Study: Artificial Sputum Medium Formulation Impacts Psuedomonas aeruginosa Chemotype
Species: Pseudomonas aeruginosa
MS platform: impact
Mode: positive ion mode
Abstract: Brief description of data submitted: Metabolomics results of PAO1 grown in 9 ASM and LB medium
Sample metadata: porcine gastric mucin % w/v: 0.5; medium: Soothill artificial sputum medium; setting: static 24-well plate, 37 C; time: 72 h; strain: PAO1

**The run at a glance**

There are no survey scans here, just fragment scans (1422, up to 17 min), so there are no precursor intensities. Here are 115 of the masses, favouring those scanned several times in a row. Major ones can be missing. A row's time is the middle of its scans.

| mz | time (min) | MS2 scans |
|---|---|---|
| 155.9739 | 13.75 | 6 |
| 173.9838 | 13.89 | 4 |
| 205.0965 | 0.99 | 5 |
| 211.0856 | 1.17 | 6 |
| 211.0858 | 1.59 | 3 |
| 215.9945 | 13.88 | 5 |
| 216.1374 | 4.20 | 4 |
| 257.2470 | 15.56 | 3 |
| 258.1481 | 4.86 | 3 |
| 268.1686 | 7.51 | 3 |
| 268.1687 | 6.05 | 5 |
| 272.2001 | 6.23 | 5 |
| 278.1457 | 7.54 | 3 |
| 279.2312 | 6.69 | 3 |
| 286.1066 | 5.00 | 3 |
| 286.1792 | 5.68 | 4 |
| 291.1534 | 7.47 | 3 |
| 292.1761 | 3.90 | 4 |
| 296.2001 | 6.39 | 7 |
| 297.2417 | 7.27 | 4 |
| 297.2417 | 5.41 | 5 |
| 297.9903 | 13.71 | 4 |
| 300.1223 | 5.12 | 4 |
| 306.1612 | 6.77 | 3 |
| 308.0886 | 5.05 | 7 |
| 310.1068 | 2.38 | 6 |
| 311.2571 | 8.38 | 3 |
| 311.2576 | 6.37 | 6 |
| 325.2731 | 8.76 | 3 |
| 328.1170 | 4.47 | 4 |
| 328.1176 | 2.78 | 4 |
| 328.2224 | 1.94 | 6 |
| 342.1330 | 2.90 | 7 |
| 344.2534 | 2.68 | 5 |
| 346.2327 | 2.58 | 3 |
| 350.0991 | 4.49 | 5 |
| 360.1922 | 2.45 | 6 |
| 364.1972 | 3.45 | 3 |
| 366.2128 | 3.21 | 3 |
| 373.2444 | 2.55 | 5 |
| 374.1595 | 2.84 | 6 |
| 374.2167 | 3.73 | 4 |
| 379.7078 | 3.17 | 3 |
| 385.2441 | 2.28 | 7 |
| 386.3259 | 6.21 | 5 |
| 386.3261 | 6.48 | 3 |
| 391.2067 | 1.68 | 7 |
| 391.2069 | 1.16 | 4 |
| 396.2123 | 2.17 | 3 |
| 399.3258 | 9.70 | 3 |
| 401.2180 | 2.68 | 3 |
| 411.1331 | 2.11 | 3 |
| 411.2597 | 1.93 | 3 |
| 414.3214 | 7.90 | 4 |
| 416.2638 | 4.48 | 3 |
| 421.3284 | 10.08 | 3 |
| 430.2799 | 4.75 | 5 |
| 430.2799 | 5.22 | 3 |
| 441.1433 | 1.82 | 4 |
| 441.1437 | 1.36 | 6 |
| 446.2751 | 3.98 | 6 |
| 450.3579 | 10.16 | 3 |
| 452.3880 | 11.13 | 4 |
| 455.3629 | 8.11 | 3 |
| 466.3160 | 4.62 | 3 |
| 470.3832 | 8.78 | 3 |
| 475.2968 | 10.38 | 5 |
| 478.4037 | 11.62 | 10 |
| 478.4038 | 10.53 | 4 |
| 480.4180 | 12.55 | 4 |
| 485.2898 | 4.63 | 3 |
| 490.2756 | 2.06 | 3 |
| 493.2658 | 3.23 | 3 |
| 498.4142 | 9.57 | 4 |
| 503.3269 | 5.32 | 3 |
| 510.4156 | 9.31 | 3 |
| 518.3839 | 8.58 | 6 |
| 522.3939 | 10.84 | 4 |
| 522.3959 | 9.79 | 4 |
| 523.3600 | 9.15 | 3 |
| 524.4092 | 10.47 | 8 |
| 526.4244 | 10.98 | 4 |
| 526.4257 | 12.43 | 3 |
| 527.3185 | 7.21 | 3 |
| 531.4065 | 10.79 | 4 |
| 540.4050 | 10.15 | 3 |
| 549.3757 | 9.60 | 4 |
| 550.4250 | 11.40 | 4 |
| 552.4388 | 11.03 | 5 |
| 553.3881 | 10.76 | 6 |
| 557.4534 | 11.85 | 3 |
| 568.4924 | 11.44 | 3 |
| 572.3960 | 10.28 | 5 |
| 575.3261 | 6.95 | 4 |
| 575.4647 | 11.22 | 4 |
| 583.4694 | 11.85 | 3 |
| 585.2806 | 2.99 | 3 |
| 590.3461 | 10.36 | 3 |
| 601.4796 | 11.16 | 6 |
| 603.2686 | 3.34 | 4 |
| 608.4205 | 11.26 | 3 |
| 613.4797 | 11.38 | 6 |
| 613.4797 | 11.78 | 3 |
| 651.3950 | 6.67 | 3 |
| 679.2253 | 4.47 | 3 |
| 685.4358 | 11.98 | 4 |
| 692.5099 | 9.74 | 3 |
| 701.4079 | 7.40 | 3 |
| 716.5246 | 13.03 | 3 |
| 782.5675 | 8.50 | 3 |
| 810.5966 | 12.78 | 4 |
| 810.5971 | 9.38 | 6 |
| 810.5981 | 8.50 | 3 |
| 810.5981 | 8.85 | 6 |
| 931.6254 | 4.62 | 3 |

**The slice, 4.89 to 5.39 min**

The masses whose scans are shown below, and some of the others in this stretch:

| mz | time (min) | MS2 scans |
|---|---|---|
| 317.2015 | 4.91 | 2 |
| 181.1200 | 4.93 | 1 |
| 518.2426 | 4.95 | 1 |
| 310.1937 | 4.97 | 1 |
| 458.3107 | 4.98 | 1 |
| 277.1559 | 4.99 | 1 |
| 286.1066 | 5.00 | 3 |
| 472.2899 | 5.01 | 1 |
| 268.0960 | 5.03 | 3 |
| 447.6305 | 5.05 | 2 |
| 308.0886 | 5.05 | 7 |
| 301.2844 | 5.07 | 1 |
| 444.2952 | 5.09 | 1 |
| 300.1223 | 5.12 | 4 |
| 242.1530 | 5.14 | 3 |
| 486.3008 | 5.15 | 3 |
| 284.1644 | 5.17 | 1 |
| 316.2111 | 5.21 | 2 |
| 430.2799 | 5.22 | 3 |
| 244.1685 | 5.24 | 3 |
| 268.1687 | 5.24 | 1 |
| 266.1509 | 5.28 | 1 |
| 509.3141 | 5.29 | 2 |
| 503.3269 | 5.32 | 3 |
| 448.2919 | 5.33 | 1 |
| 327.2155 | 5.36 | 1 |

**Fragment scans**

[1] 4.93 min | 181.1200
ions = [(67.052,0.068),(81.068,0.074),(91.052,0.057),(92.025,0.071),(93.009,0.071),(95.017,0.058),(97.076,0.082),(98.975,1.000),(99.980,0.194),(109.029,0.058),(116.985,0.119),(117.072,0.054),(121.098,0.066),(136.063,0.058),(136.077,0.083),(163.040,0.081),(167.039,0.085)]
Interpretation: Unknown.

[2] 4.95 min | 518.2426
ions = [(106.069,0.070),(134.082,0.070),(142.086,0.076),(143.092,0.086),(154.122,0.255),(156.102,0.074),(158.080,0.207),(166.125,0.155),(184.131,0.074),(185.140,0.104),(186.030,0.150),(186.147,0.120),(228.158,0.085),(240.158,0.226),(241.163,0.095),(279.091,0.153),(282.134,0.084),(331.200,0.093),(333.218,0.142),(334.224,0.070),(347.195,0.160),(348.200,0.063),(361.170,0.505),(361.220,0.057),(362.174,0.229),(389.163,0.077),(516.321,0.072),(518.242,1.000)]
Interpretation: By mass alone: 156.102 C8H14NO2+, 142.086 C7H12NO2+.

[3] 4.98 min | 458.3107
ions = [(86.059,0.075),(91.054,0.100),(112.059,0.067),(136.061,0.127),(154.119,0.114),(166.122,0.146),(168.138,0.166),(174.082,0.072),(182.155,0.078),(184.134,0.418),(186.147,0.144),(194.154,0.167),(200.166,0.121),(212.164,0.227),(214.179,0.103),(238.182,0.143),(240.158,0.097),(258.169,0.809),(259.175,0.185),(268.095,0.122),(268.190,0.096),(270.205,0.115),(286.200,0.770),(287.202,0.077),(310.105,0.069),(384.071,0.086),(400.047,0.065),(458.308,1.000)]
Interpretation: Candidate ion formulas, none certain: C24H44NO7+ 0.54. Under C24H44NO7+: fragments: 286.200 C15H28NO4+, 270.205 C15H28NO3+, 268.190 C15H26NO3+, 258.169 C13H24NO4+, 240.158 C13H22NO3+, 214.179 C12H24NO2+, 212.164 C12H22NO2+, 194.154 C12H20NO+, 184.134 C10H18NO2+, 168.138 C10H18NO+, 166.122 C10H16NO+, 91.054 C7H7+.

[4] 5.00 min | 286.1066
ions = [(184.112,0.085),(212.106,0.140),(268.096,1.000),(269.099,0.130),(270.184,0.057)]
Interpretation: [M+H]+ of C16H15NO4, probably Coumarin 343, O=C(O)c1cc2cc3c4c(c2oc1=O)CCCN4CCC3. Class: Coumarins and derivatives.
Possible structures for C16H15NO4 [M+H]+ (probability):
Coumarin 343, O=C(O)c1cc2cc3c4c(c2oc1=O)CCCN4CCC3: 0.82
something else: 0.18
Peak formulas, by exact mass:
m/z 268.096 C16H14NO3+ (H2O lost)
m/z 212.106 C14H14NO+ (C2H2O3 lost)
m/z 184.112 C13H14N+

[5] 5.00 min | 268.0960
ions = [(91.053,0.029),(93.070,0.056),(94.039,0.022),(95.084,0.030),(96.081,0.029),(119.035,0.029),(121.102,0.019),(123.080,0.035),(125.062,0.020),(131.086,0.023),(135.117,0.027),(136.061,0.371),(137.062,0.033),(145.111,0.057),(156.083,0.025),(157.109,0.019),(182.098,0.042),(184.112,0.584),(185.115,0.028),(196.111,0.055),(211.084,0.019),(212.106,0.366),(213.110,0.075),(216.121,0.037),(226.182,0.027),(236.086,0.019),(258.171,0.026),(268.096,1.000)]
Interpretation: Appears at about the same time as scan 4, and the two masses fit one molecule, C16H15NO4, as [M+H]+ there and [M+H-H2O]+ here. The ion is then C16H14NO3+.
Peak formulas, by exact mass:
m/z 268.096 C16H14NO3+ precursor
m/z 212.106 C14H14NO+ (C2O2 lost)
m/z 196.111 C14H14N+ (C2O3 lost)
m/z 184.112 C13H14N+ (C3O3 lost)
m/z 93.070 C7H9+
m/z 91.053 C7H7+

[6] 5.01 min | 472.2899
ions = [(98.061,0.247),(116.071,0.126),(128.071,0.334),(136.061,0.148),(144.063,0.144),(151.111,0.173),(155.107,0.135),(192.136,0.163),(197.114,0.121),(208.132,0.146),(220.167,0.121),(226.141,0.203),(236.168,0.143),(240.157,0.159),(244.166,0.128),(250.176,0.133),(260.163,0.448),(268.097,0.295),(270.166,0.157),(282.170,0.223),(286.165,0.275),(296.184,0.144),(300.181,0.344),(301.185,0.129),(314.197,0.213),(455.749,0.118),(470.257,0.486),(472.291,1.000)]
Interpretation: By mass alone: 151.111 C10H15O+, 128.071 C6H10NO2+, 116.071 C5H10NO2+.

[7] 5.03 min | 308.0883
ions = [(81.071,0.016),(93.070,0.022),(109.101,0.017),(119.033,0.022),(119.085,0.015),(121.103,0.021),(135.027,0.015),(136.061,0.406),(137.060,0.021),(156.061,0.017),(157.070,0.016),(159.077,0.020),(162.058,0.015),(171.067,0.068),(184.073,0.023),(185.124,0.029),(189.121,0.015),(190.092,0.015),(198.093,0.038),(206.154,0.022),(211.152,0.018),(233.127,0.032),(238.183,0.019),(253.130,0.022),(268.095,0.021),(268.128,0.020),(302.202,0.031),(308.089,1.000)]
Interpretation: Comes out with scan 4, and the two masses fit one molecule, C16H15NO4, as [M+H]+ there and [M+Na]+ here. So this ion is probably C16H15NNaO4+.

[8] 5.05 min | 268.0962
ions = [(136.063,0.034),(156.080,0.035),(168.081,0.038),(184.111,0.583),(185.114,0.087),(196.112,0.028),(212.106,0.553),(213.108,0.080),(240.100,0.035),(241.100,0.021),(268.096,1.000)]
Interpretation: Elutes with scan 4, and the two masses fit one molecule, C16H15NO4, as [M+H]+ there and [M+H-H2O]+ here. So this ion is probably C16H14NO3+.
Peak formulas, by exact mass:
m/z 268.096 C16H14NO3+ precursor
m/z 240.100 C15H14NO2+ (CO lost)
m/z 212.106 C14H14NO+ (C2O2 lost)
m/z 196.112 C14H14N+ (C2O3 lost)
m/z 184.111 C13H14N+ (C3O3 lost)
m/z 168.081 C12H10N+
m/z 156.080 C11H10N+

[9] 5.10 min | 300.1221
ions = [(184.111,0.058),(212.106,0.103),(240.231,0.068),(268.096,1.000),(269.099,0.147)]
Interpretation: Likely formula C17H17NO4 ([M+H]+, ion C17H18NO4+). Class: Coumarins and derivatives.
Possible structures for C17H17NO4 [M+H]+ (probability):
COC(=O)c1cc2cc3c4c(c2oc1=O)CCCN4CCC3 (in silico): 0.20
something else: 0.80
Peak formulas, by exact mass:
m/z 268.096 C16H14NO3+ (CH4O lost)
m/z 212.106 C14H14NO+ (C3H4O3 lost)
m/z 184.111 C13H14N+

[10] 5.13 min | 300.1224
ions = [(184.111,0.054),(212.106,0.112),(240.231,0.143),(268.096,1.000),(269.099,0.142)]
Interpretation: Likely formula C17H17NO4 ([M+H]+, ion C17H18NO4+).
Possible structures for C17H17NO4 [M+H]+ (probability):
COC(=O)c1cc2cc3c4c(c2oc1=O)CCCN4CCC3 (in silico): 0.21
something else: 0.79
Peak formulas, by exact mass:
m/z 268.096 C16H14NO3+ (CH4O lost)
m/z 212.106 C14H14NO+ (C3H4O3 lost)
m/z 184.111 C13H14N+

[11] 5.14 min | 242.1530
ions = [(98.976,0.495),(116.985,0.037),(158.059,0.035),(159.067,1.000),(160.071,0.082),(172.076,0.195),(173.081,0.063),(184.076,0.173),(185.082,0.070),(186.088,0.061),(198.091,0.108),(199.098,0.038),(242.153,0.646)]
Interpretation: The ion is C16H20NO+. Class: Quinolines and derivatives.
Peak formulas, by exact mass:
m/z 242.153 C16H20NO+ precursor
m/z 198.091 C13H12NO+ (C3H8 lost)
m/z 184.076 C12H10NO+ (C4H10 lost)
m/z 172.076 C11H10NO+ (C5H10 lost)
m/z 159.067 C10H9NO+•

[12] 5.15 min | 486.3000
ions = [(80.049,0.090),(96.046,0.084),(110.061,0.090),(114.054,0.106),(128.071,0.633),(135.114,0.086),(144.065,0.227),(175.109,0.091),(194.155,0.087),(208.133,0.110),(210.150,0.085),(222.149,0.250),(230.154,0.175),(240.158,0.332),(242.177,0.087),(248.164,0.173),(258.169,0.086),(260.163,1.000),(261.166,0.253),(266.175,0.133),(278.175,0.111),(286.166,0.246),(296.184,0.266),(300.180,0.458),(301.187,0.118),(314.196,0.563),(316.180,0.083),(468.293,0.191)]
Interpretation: By mass alone: 144.065 C6H10NO3+, 128.071 C6H10NO2+, 114.054 C5H8NO2+, 80.049 C5H6N+.

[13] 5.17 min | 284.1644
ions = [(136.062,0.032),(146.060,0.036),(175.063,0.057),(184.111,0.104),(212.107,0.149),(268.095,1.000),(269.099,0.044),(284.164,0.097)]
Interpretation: Ion formula probably C18H22NO2+. Some main peaks are unassigned, so the spectrum may be mixed.

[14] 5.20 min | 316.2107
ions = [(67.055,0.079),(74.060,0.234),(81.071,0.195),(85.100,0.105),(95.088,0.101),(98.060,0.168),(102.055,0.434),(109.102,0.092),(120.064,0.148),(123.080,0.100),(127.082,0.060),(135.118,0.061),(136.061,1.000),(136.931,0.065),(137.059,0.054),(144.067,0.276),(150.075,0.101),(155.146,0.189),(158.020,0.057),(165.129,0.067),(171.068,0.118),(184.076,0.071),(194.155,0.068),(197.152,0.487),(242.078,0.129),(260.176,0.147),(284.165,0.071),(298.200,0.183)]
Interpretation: The ion is C16H30NO5+.

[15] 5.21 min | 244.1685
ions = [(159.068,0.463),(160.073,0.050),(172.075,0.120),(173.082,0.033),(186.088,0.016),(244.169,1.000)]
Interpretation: [M+H]+ of C16H21NO: HHQ, CCCCCCCc1cc(=O)c2ccccc2[nH]1. Class: Quinolines and derivatives.
Possible structures for C16H21NO [M+H]+ (probability):
HHQ, CCCCCCCc1cc(=O)c2ccccc2[nH]1: 1.00
something else: 0.00
Peak formulas, by exact mass:
m/z 244.169 C16H22NO+ precursor
m/z 172.075 C11H10NO+ from *CCc1cc(=O)c2ccccc2[nH]1
m/z 159.068 C10H9NO+•

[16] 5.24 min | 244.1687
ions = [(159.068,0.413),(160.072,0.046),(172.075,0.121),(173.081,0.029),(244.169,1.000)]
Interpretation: [M+H]+ of C16H21NO: HHQ, CCCCCCCc1cc(=O)c2ccccc2[nH]1. Class: Quinolines and derivatives.
Possible structures for C16H21NO [M+H]+ (probability):
HHQ, CCCCCCCc1cc(=O)c2ccccc2[nH]1: 1.00
something else: 0.00
Peak formulas, by exact mass:
m/z 244.169 C16H22NO+ precursor
m/z 172.075 C11H10NO+ from *CCc1cc(=O)c2ccccc2[nH]1
m/z 159.068 C10H9NO+•

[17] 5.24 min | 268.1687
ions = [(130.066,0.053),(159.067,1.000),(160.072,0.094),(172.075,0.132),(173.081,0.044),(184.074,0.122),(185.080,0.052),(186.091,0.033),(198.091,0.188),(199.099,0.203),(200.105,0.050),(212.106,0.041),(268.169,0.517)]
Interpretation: Likely formula C18H21NO ([M+H]+, ion C18H22NO+).
Peak formulas, by exact mass:
m/z 268.169 C18H22NO+ precursor
m/z 212.106 C14H14NO+ (C4H8 lost)
m/z 199.099 C13H13NO+•
m/z 198.091 C13H12NO+ (C5H10 lost)
m/z 172.075 C11H10NO+ (C7H12 lost)
m/z 159.067 C10H9NO+•

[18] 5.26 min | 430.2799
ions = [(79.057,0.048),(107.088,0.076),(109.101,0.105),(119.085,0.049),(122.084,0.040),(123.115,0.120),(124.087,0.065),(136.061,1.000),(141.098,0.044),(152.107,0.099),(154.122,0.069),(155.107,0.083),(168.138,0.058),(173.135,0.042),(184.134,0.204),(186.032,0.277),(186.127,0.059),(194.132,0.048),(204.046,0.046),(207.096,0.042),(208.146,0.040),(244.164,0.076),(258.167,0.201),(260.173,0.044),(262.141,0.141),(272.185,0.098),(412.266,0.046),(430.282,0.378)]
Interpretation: Ion formula probably C23H36N5O3+. This scan alone may not settle the call.
Peak formulas, by exact mass:
m/z 430.282 C23H36N5O3+ precursor
m/z 272.185 C15H22N5+
m/z 262.141 C13H18N4O2+•
m/z 244.164 C11H22N3O3+
m/z 186.127 C13H16N+
m/z 168.138 C10H18NO+
m/z 155.107 C9H15O2+
m/z 154.122 C9H16NO+
m/z 152.107 C9H14NO+
m/z 136.061 C5H6N5+
m/z 124.087 C6H10N3+
m/z 119.085 C9H11+
m/z 109.101 C8H13+

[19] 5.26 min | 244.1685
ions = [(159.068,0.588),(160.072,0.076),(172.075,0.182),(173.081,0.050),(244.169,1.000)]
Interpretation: [M+H]+ of C16H21NO: HHQ, CCCCCCCc1cc(=O)c2ccccc2[nH]1. Class: Quinolines and derivatives.
Possible structures for C16H21NO [M+H]+ (probability):
HHQ, CCCCCCCc1cc(=O)c2ccccc2[nH]1: 1.00
something else: 0.00
Peak formulas, by exact mass:
m/z 244.169 C16H22NO+ precursor
m/z 172.075 C11H10NO+ from *CCc1cc(=O)c2ccccc2[nH]1
m/z 159.068 C10H9NO+•

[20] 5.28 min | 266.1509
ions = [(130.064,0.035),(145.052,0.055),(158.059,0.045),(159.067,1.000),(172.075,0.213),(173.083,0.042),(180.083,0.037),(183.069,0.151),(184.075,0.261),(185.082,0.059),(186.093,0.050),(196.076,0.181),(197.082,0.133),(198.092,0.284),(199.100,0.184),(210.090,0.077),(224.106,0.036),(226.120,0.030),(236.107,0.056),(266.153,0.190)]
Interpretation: Comes out with scan 15, and the two masses fit one molecule, C16H21NO, as [M+H]+ there and [M+Na]+ here. [M+Na]+ of C16H21NO: HHQ, CCCCCCCc1cc(=O)c2ccccc2[nH]1. Class: Quinolines and derivatives. This ion alone may not settle the call.
Peak formulas, by exact mass:
m/z 266.153 C16H21NNaO+ precursor
m/z 172.075 C11H10NO+ from *CCc1cc(=O)c2ccccc2[nH]1
m/z 159.067 C10H9NO+•
m/z 158.059 C10H8NO+ from *Cc1cc(=O)c2ccccc2[nH]1

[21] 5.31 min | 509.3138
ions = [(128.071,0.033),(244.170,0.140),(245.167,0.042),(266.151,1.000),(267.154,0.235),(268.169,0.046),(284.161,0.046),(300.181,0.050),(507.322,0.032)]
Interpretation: Comes out with scan 15, and the two masses fit one molecule, C16H21NO, as [M+H]+ there and [2M+Na]+ here. The ion is then C32H42N2NaO2+.
Peak formulas, by exact mass:
m/z 284.161 C16H23NNaO2+
m/z 268.169 C18H22NO+
m/z 266.151 C16H21NNaO+
m/z 244.170 C16H22NO+

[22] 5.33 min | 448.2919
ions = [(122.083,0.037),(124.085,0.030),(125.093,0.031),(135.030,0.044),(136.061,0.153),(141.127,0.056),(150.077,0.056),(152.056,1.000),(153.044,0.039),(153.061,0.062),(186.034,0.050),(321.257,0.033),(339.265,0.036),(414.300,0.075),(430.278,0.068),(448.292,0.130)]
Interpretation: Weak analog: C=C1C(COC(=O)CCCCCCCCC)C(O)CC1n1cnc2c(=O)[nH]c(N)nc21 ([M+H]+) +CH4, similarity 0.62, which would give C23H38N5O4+.

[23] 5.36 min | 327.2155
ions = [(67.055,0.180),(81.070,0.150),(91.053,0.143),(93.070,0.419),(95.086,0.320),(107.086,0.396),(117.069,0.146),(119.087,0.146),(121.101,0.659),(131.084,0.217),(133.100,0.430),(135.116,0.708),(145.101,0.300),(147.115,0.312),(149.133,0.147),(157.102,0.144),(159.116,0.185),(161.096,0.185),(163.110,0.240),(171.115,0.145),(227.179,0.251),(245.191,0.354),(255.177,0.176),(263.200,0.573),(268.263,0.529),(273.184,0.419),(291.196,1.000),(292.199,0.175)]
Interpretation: Likely formula C18H30O5 ([M+H]+, ion C18H31O5+).
Peak formulas, by exact mass:
m/z 291.196 C18H27O3+ (2 H2O lost)
m/z 273.184 C18H25O2+ (3 H2O lost)
m/z 263.200 C17H27O2+ (CH2O2 + H2O lost)
m/z 227.179 C17H23+
m/z 161.096 C11H13O+
m/z 159.116 C12H15+
m/z 149.133 C11H17+
m/z 147.115 C11H15+
m/z 145.101 C11H13+
m/z 135.116 C10H15+
m/z 133.100 C10H13+
m/z 121.101 C9H13+
m/z 117.069 C9H9+
m/z 107.086 C8H11+
m/z 93.070 C7H9+
m/z 91.053 C7H7+
m/z 81.070 C6H9+

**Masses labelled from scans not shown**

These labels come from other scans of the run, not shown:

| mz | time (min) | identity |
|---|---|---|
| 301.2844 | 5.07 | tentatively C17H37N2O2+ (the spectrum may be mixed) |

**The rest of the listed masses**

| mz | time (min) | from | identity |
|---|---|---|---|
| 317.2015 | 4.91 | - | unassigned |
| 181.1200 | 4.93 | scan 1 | unassigned |
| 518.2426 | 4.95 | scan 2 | unassigned |
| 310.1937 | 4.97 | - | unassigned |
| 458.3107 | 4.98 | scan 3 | unassigned |
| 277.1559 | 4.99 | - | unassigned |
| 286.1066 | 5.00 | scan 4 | likely Coumarin 343, C16H15NO4 [M+H]+, usually a lab contaminant |
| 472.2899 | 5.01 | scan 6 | unassigned |
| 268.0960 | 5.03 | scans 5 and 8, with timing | probably [M+H-H2O]+ of the molecule that gives 286.1066 (likely Coumarin 343), usually a lab contaminant |
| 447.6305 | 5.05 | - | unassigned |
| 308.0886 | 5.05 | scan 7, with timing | probably [M+Na]+ of the molecule that gives 286.1066 (likely Coumarin 343), usually a lab contaminant |
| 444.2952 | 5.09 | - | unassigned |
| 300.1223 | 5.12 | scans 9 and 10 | probably C17H17NO4 [M+H]+ |
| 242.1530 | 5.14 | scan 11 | C16H20NO+ |
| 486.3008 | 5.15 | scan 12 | unassigned |
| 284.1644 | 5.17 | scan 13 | tentatively C18H22NO2+ (the spectrum may be mixed) |
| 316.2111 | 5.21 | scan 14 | probably C16H30NO5+ |
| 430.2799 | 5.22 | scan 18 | tentatively C23H36N5O3+ |
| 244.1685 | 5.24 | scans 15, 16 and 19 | HHQ, C16H21NO [M+H]+ |
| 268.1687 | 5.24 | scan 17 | probably C18H21NO [M+H]+ |
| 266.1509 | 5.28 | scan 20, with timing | probably [M+Na]+ of the molecule that gives 244.1685 (HHQ) |
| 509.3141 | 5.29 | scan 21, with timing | probably [2M+Na]+ of the molecule that gives 244.1685 (HHQ) |
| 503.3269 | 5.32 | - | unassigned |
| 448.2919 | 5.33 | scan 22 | unassigned |
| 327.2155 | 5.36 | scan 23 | probably C18H30O5 [M+H]+ |

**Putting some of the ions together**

- At 5.00 min, 3 masses probably come from one molecule, likely Coumarin 343 (C16H15NO4), usually a lab contaminant: 286.1066 [M+H]+, 308.0886 [M+Na]+ and 268.0960 [M+H-H2O]+.
- At 5.24 min, 3 masses probably come from one molecule, HHQ (C16H21NO): 244.1685 [M+H]+, 266.1509 [M+Na]+ and 509.3141 [2M+Na]+.